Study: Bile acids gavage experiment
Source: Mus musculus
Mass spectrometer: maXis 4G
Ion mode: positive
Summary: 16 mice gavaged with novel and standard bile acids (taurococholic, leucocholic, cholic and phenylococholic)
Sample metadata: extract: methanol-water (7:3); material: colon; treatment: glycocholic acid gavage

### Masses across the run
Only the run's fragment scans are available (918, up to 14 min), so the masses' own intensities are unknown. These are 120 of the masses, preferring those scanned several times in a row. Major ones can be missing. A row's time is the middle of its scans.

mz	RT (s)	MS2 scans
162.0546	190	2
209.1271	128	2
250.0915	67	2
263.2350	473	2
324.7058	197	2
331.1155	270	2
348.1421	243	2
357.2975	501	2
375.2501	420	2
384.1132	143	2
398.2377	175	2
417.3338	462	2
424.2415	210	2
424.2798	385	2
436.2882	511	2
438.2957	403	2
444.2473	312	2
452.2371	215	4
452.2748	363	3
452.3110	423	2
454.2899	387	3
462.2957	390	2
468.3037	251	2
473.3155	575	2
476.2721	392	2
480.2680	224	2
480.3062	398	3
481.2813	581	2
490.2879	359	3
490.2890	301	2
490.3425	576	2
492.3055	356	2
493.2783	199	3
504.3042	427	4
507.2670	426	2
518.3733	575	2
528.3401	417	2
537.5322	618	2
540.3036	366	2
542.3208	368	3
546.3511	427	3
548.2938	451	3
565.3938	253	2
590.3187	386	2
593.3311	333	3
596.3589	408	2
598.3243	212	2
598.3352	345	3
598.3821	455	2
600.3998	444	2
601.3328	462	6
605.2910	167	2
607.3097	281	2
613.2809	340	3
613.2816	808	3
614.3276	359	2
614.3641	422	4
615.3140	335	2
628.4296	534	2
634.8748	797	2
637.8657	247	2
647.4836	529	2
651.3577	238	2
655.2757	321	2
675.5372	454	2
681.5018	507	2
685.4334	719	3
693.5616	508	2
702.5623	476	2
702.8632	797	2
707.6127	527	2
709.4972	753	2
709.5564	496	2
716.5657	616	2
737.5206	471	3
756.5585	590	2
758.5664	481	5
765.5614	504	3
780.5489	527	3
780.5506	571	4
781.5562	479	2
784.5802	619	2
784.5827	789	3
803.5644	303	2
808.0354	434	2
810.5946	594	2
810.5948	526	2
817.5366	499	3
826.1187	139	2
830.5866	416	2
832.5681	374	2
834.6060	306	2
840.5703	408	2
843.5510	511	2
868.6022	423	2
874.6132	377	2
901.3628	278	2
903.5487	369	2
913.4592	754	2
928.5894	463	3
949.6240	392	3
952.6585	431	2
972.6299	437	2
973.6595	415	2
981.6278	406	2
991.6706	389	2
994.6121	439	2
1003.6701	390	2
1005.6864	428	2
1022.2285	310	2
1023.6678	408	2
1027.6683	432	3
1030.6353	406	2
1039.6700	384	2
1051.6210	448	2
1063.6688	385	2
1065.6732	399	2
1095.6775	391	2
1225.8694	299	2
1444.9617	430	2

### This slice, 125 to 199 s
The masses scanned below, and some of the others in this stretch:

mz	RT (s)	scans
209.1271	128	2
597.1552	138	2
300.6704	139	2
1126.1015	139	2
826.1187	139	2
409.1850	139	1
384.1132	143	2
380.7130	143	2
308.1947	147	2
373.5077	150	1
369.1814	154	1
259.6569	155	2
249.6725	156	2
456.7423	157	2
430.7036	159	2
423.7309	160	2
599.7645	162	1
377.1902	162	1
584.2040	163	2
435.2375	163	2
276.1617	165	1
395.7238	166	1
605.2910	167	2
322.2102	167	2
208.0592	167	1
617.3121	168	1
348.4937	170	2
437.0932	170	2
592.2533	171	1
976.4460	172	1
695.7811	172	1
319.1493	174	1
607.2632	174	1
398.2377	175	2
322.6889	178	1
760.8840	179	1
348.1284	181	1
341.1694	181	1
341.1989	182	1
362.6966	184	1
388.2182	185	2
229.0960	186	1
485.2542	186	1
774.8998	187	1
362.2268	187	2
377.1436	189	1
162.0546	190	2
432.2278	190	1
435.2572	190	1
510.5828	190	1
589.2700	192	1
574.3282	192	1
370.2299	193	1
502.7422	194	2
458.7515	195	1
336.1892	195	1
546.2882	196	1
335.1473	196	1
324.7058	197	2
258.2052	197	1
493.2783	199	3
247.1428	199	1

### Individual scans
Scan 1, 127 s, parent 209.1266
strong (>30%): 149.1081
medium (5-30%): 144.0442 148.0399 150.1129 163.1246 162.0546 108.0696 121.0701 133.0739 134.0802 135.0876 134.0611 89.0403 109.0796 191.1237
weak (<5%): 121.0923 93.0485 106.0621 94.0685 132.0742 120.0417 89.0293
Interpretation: Composition C11H17N2O2+; not identified further. Estimated probability 0.97.
Fragment ions: m/z 149.1081 C9H13N2+ (C2H4O2 lost)

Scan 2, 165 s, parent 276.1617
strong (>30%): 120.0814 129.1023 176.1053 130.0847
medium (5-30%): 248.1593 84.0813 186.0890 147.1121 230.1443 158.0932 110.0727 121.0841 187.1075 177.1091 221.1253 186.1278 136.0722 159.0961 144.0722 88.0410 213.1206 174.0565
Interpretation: By mass alone: 147.1121 C6H15N2O2+, 120.0814 C8H10N+, 84.0813 C5H10N+. Commonly read as 120.0814 (phenylalanine immonium), 84.0813 (lysine or pipecolate immonium), though other structures fit. No formula scored well. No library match.

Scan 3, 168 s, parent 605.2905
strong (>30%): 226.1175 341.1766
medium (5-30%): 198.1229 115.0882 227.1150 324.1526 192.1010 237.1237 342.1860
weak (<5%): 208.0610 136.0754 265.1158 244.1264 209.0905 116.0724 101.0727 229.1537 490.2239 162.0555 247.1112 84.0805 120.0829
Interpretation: C28H41N6O9+; most likely C28H40N6O9 as [M+H]+. No structure assigned. Estimated probability 0.95. Class: Polypeptides.
Fragment ions: m/z 342.1860 C12H28N3O8+ | m/z 341.1766 C10H25N6O7+ | m/z 244.1264 C5H18N5O6+ | m/z 237.1237 C12H17N2O3+ | m/z 226.1175 C8H14N6O2+• | m/z 198.1229 C9H16N3O2+ | m/z 136.0754 C8H10NO+
Candidates for C28H40N6O9 [M+H]+, with the chance of each: CC(O)C(N)C(=O)NC(Cc1ccc(O)cc1)C(=O)N1CCCC1C(=O)NC(CCC(N)=O)C(=O)N1CCCC1C(=O)O (in silico): 0.20 | none of these: 0.80

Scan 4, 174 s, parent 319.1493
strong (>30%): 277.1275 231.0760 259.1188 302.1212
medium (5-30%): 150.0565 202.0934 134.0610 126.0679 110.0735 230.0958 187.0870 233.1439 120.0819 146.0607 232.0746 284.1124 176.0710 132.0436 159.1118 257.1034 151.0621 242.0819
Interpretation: C14H19N6O3+; most likely C14H18N6O3 as [M+H]+. No structure assigned. A better scan would help confirm this. Estimated probability 0.72.
Fragment ions: m/z 259.1188 C13H15N4O2+ (CH4N2O lost) | m/z 257.1034 C13H13N4O2+ (CH6N2O lost) | m/z 232.0746 C14H8N4+• | m/z 231.0760 C12H11N2O3+ (C2H8N4 lost) | m/z 202.0934 C6H12N5O3+ (C8H7N lost) | m/z 187.0870 C11H11N2O+ (C3H8N4O2 lost) | m/z 176.0710 C10H10NO2+ (C4H9N5O lost) | m/z 146.0607 C9H8NO+ (C5H11N5O2 lost) | m/z 134.0610 C8H8NO+ (C6H11N5O2 lost) | m/z 132.0436 C8H6NO+ (C6H13N5O2 lost)

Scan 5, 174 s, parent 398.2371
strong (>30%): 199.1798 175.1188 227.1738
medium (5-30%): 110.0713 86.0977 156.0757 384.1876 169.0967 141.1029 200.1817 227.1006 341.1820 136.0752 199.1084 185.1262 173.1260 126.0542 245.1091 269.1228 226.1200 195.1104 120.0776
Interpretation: By mass alone: 141.1029 C7H13N2O+, 110.0713 C5H8N3+. Commonly read as 110.0713 (histidine immonium), though other structures fit. No formula scored well. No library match.

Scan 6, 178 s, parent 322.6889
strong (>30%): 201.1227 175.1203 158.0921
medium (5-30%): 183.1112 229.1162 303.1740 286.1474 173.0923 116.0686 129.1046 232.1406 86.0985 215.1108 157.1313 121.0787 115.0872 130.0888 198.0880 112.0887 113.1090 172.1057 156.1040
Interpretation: By mass alone: 115.0872 C5H11N2O+. No formula scored well. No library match.

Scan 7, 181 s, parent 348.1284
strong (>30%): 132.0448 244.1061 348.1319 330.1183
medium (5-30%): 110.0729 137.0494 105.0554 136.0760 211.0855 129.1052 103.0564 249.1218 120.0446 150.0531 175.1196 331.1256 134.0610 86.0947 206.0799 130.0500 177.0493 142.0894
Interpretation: By mass alone: 136.0760 C8H10NO+, 130.0500 C5H8NO3+, 105.0554 C4H9O3+. Commonly read as 136.0760 (tyrosine immonium), though other structures fit. No formula scored well. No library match.

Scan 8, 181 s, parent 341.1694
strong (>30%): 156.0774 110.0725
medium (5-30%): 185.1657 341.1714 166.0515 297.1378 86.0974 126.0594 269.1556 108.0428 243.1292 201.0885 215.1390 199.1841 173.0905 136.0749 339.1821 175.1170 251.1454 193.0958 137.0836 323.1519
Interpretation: No formula scored well. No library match.

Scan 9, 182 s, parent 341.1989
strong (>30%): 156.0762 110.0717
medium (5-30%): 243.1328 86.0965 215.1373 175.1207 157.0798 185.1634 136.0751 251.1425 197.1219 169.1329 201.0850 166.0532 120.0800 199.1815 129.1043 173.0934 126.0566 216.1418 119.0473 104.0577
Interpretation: By mass alone: 156.0762 C6H10N3O2+, 120.0800 C8H10N+, 86.0965 C5H12N+. Commonly read as 86.0965 (leucine or isoleucine immonium), though other structures fit. No formula scored well. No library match.

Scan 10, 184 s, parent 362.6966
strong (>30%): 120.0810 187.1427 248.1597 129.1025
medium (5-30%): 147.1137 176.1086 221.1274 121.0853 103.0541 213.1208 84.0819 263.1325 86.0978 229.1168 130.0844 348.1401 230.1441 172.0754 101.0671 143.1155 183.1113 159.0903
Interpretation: By mass alone: 129.1025 C6H13N2O+, 120.0810 C8H10N+, 103.0541 C8H7+. Commonly read as 120.0810 (phenylalanine immonium), though other structures fit. No formula scored well. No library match.

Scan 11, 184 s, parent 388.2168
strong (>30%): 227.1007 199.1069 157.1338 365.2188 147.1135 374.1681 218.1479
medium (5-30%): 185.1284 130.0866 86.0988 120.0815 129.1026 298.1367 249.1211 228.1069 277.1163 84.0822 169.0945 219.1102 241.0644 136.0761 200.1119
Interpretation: By mass alone: 157.1338 C8H17N2O+, 136.0761 C8H10NO+, 130.0866 C6H12NO2+, 129.1026 C6H13N2O+, 120.0815 C8H10N+. Commonly read as 120.0815 (phenylalanine immonium), though other structures fit. No formula scored well. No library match.

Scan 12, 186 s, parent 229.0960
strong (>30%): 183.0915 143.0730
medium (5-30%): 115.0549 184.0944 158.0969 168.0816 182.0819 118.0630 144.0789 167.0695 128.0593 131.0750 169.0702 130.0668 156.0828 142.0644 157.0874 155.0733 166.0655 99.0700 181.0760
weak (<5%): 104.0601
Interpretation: C13H13N2O2+; most likely C13H12N2O2 as [M+H]+. No structure assigned. Estimated probability 0.89.
Fragment ions: m/z 183.0915 C12H11N2+ (CH2O2 lost) | m/z 181.0760 C12H9N2+ (CH4O2 lost) | m/z 168.0816 C12H10N+ (CH3NO2 lost) | m/z 166.0655 C12H8N+ (CH5NO2 lost) | m/z 158.0969 C11H12N+ (C2HNO2 lost) | m/z 143.0730 C10H9N+• | m/z 142.0644 C10H8N+ (C3H5NO2 lost) | m/z 115.0549 C9H7+ (C4H6N2O2 lost)
Candidates for C13H12N2O2 [M+H]+, with the chance of each: CC1=NC(C(=O)O)Cc2c1[nH]c1ccccc21: 0.15 | 2-(4,9-dihydro-3H-pyrido[3,4-b]indol-1-yl)acetic acid, O=C(O)CC1=NCCc2c1[nH]c1ccccc21: 0.03 | none of these: 0.82

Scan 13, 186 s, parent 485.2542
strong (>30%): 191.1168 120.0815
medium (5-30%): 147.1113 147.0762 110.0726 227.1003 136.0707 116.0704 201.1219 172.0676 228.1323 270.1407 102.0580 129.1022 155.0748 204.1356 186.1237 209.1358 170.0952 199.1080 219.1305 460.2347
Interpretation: By mass alone: 147.0762 C5H11N2O3+, 129.1022 C6H13N2O+, 120.0815 C8H10N+, 116.0704 C5H10NO2+. Commonly read as 120.0815 (phenylalanine immonium), though other structures fit. No formula scored well. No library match.

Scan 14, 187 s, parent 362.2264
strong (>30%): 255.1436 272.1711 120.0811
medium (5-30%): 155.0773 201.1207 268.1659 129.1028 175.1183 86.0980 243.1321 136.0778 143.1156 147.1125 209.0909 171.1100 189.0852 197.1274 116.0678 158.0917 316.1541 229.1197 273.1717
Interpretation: By mass alone: 158.0917 C6H12N3O2+, 147.1125 C6H15N2O2+, 129.1028 C6H13N2O+, 120.0811 C8H10N+. Commonly read as 120.0811 (phenylalanine immonium), though other structures fit. No formula scored well. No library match.

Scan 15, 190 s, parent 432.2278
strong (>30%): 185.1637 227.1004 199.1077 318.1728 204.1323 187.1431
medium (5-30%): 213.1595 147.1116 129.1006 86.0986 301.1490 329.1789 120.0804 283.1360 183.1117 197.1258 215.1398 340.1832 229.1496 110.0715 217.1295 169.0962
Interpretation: Mass differences fit C8H13NO5 to 229.1496. By mass alone: 120.0804 C8H10N+. Commonly read as 120.0804 (phenylalanine immonium), though other structures fit. No formula scored well. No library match.

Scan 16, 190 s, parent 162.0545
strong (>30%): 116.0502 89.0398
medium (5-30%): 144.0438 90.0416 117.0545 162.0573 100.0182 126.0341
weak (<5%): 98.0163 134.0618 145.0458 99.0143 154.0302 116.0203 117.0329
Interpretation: C9H8NO2+; most likely C9H7NO2 as [M+H]+. No structure assigned. A better scan would help confirm this. Estimated probability 0.79.
Fragment ions: m/z 144.0438 C9H6NO+ (H2O lost) | m/z 116.0502 C8H6N+ (CH2O2 lost)
Candidates for C9H7NO2 [M+H]+, with the chance of each: 2,8-Quinolinediol, O=c1ccc2cccc(O)c2[nH]1: 0.07 | Jineol, Oc1cnc2c(O)cccc2c1: 0.03 | none of these: 0.90

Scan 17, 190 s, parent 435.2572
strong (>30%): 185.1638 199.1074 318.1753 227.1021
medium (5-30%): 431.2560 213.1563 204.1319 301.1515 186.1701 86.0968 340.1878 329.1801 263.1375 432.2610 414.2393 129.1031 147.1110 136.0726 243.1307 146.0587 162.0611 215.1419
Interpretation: Ion formula probably C22H35N4O5+. This spectrum alone may not be enough to confirm it.

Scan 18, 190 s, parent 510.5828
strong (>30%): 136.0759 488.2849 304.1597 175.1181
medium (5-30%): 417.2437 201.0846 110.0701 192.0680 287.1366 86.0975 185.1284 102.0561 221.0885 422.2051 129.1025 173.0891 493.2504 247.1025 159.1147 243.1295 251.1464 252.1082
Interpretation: By mass alone: 136.0759 C8H10NO+, 129.1025 C6H13N2O+. Commonly read as 136.0759 (tyrosine immonium), though other structures fit. No formula scored well. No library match.

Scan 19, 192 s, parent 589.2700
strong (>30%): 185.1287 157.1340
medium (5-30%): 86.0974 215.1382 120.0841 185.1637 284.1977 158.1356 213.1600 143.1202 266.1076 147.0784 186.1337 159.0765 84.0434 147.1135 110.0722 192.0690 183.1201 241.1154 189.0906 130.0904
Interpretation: By mass alone: 159.0765 C6H11N2O3+, 157.1340 C8H17N2O+. No formula scored well. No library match.

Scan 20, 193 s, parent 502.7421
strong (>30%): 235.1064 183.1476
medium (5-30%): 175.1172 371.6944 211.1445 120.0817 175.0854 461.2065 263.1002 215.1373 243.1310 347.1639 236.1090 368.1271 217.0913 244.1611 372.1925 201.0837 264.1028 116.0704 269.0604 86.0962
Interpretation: By mass alone: 116.0704 C5H10NO2+, 86.0962 C5H12N+. No formula scored well. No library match.

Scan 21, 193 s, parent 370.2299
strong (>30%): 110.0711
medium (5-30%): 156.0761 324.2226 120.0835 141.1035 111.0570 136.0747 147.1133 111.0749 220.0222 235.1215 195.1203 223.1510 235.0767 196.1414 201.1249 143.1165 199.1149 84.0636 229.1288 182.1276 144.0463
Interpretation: Ion formula probably C18H32N3O5+. A better scan would help confirm this. Estimated probability 0.73.
Fragment ions: m/z 156.0761 C6H10N3O2+ | m/z 147.1133 C6H15N2O2+ | m/z 110.0711 C5H8N3+

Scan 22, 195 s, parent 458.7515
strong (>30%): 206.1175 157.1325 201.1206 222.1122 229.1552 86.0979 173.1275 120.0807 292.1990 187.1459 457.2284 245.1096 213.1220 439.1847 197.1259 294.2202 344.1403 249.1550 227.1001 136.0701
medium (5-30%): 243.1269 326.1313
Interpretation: By mass alone: 120.0807 C8H10N+. Commonly read as 120.0807 (phenylalanine immonium), though other structures fit. No formula scored well. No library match.

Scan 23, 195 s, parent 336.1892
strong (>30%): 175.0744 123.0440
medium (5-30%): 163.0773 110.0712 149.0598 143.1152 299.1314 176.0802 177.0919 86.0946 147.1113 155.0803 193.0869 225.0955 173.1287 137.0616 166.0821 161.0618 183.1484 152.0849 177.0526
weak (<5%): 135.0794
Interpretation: C17H26N3O4+; most likely C17H25N3O4 as [M+H]+. No structure assigned. A better scan would help confirm this. Estimated probability 0.70.
Fragment ions: m/z 193.0869 C11H13O3+ (C6H13N3O lost) | m/z 183.1484 C10H19N2O+ (C7H7NO3 lost) | m/z 177.0919 C11H13O2+ (C6H13N3O2 lost) | m/z 173.1287 C8H17N2O2+ (C9H9NO2 lost) | m/z 166.0821 C4H12N3O4+ (C13H14 lost) | m/z 149.0598 C9H9O2+ (C8H17N3O2 lost) | m/z 123.0440 C7H7O2+ | m/z 110.0712 C5H8N3+
Candidates for C17H25N3O4 [M+H]+, with the chance of each: Gly-Leu-Phe, CC(C)CC(NC(=O)CN)C(=O)NC(Cc1ccccc1)C(=O)O: 0.17 | Leu-Gly-Phe, CC(C)CC(N)C(=O)NCC(=O)NC(Cc1ccccc1)C(=O)O: 0.11 | Phe-Gly-Leu, CC(C)CC(NC(=O)CNC(=O)C(N)Cc1ccccc1)C(=O)O: 0.04 | Phe-Gly-Ile, CCC(C)C(NC(=O)CNC(=O)C(N)Cc1ccccc1)C(=O)O: 0.03 | none of these: 0.65

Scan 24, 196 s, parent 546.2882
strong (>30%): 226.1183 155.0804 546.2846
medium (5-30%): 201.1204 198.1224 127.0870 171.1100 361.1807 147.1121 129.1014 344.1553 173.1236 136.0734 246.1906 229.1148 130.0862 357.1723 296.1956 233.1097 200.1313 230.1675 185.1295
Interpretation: By mass alone: 147.1121 C6H15N2O2+, 130.0862 C6H12NO2+, 127.0870 C6H11N2O+. No formula scored well. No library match.

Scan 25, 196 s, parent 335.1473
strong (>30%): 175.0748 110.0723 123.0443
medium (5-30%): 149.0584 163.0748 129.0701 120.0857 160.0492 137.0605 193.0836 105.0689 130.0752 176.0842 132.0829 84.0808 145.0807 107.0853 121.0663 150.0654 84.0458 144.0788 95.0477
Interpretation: C18H23O6+; most likely C18H22O6 as [M+H]+. No structure assigned. Estimated probability 0.76.
Fragment ions: m/z 175.0748 C11H11O2+ (C7H12O4 lost) | m/z 163.0748 C10H11O2+ (C8H12O4 lost) | m/z 137.0605 C8H9O2+ (C10H14O4 lost) | m/z 129.0701 C10H9+ | m/z 123.0443 C7H7O2+ | m/z 107.0853 C8H11+

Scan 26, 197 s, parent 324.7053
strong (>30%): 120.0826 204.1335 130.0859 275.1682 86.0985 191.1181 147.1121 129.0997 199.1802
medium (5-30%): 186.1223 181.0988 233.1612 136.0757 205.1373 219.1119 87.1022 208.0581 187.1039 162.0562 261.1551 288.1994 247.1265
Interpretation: No formula scored well. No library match.

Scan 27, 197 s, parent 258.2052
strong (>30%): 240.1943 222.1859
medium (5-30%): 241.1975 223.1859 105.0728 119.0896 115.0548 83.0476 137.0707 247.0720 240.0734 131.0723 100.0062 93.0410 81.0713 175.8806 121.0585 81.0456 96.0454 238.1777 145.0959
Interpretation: Composition C14H28NO3+; not identified further. A better scan would help confirm this.

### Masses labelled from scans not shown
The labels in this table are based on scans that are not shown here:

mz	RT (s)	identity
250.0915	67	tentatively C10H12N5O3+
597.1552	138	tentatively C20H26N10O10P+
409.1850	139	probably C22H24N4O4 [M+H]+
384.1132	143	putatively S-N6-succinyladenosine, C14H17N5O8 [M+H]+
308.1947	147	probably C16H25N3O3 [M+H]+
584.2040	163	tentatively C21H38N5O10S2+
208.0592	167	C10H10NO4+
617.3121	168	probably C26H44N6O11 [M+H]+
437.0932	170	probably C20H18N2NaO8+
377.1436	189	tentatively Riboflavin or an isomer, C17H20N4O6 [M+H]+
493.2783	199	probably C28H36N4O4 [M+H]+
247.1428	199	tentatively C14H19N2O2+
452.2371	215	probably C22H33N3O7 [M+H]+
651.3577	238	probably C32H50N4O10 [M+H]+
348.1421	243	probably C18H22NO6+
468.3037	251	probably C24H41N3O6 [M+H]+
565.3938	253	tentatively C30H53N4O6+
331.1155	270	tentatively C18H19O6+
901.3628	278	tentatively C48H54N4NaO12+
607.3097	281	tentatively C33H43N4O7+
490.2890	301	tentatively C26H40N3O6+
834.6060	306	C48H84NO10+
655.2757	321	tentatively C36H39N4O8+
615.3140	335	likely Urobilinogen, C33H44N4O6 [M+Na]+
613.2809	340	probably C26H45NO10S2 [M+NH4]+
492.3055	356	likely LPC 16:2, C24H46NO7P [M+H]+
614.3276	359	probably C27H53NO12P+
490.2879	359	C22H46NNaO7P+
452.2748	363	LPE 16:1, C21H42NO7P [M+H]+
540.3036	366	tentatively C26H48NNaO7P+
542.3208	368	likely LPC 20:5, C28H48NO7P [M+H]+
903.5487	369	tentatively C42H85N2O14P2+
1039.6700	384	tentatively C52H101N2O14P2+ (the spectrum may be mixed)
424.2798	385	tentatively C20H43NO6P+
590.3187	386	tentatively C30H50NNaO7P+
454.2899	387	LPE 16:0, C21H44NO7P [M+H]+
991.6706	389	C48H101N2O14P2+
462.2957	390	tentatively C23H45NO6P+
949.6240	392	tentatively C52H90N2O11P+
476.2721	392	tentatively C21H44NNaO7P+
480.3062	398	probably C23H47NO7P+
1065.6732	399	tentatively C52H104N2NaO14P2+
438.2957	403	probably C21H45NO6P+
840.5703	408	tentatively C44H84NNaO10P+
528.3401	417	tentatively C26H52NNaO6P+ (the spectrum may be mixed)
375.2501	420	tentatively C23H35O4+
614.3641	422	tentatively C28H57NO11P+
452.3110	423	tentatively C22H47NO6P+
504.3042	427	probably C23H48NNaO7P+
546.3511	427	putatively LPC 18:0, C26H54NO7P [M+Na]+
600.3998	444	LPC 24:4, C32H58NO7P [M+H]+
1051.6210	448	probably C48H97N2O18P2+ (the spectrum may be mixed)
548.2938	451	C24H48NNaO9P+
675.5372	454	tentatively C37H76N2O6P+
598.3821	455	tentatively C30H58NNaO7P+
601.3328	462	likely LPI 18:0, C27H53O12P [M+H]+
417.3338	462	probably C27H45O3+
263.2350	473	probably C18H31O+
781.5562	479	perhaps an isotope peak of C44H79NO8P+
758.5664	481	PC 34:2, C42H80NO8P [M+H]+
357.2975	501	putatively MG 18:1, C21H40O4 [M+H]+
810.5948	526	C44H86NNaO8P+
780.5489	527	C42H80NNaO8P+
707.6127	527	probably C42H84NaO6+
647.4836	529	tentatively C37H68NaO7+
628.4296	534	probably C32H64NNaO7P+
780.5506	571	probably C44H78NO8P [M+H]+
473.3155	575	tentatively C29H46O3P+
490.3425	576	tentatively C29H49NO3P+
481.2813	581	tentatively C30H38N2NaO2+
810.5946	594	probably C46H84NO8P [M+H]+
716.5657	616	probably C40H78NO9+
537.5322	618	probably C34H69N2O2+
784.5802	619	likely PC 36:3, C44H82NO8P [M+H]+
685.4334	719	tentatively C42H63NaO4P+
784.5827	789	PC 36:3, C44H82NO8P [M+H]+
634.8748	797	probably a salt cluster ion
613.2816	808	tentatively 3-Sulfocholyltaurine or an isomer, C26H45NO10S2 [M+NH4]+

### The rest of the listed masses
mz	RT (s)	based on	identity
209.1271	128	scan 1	C11H17N2O2+
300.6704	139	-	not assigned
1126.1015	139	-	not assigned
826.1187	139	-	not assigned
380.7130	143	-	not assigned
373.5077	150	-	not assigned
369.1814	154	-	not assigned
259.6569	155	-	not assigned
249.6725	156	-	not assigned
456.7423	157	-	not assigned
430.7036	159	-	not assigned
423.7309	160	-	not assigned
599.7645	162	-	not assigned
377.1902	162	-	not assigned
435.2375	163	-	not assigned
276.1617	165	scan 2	not assigned
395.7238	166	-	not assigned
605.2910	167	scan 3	probably C28H40N6O9 [M+H]+
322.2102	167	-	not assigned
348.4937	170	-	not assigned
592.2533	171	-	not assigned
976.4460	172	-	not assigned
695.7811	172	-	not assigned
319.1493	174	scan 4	probably C14H18N6O3 [M+H]+
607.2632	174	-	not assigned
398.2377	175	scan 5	not assigned
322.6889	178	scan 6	not assigned
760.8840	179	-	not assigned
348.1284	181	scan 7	not assigned
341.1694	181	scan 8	not assigned
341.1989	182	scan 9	not assigned
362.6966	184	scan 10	not assigned
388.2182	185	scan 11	not assigned
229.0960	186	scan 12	probably C13H12N2O2 [M+H]+
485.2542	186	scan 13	not assigned
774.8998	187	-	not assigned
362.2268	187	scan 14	not assigned
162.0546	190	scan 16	probably C9H7NO2 [M+H]+
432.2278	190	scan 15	not assigned
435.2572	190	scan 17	tentatively C22H35N4O5+
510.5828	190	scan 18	not assigned
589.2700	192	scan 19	not assigned
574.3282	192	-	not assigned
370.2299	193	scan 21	tentatively C18H32N3O5+
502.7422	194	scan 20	not assigned
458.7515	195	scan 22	not assigned
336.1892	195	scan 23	probably C17H25N3O4 [M+H]+
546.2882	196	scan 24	not assigned
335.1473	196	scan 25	probably C18H22O6 [M+H]+
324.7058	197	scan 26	not assigned
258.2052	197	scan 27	probably C14H28NO3+
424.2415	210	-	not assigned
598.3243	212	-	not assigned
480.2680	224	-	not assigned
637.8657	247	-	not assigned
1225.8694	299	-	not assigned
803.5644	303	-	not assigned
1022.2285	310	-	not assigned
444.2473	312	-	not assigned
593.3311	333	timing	probably [M+H]+ of the molecule that gives 615.3140 (likely Urobilinogen)
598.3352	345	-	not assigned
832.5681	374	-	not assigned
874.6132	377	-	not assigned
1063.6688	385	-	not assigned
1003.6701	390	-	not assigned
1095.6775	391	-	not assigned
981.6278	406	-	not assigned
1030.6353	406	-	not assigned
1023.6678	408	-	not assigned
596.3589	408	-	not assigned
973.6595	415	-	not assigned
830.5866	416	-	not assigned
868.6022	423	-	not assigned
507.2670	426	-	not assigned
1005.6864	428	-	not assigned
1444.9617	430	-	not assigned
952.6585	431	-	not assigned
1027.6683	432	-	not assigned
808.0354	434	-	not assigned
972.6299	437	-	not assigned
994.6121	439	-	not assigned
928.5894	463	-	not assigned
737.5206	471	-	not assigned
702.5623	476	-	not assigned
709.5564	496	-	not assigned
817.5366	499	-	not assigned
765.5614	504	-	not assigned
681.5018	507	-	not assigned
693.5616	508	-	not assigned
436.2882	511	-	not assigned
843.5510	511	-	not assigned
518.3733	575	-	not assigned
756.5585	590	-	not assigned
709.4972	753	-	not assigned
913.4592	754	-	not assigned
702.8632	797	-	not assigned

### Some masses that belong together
- At 335 s, 2 masses probably come from one molecule, likely Urobilinogen (C33H44N4O6): 615.3140 [M+Na]+ and 593.3311 [M+H]+.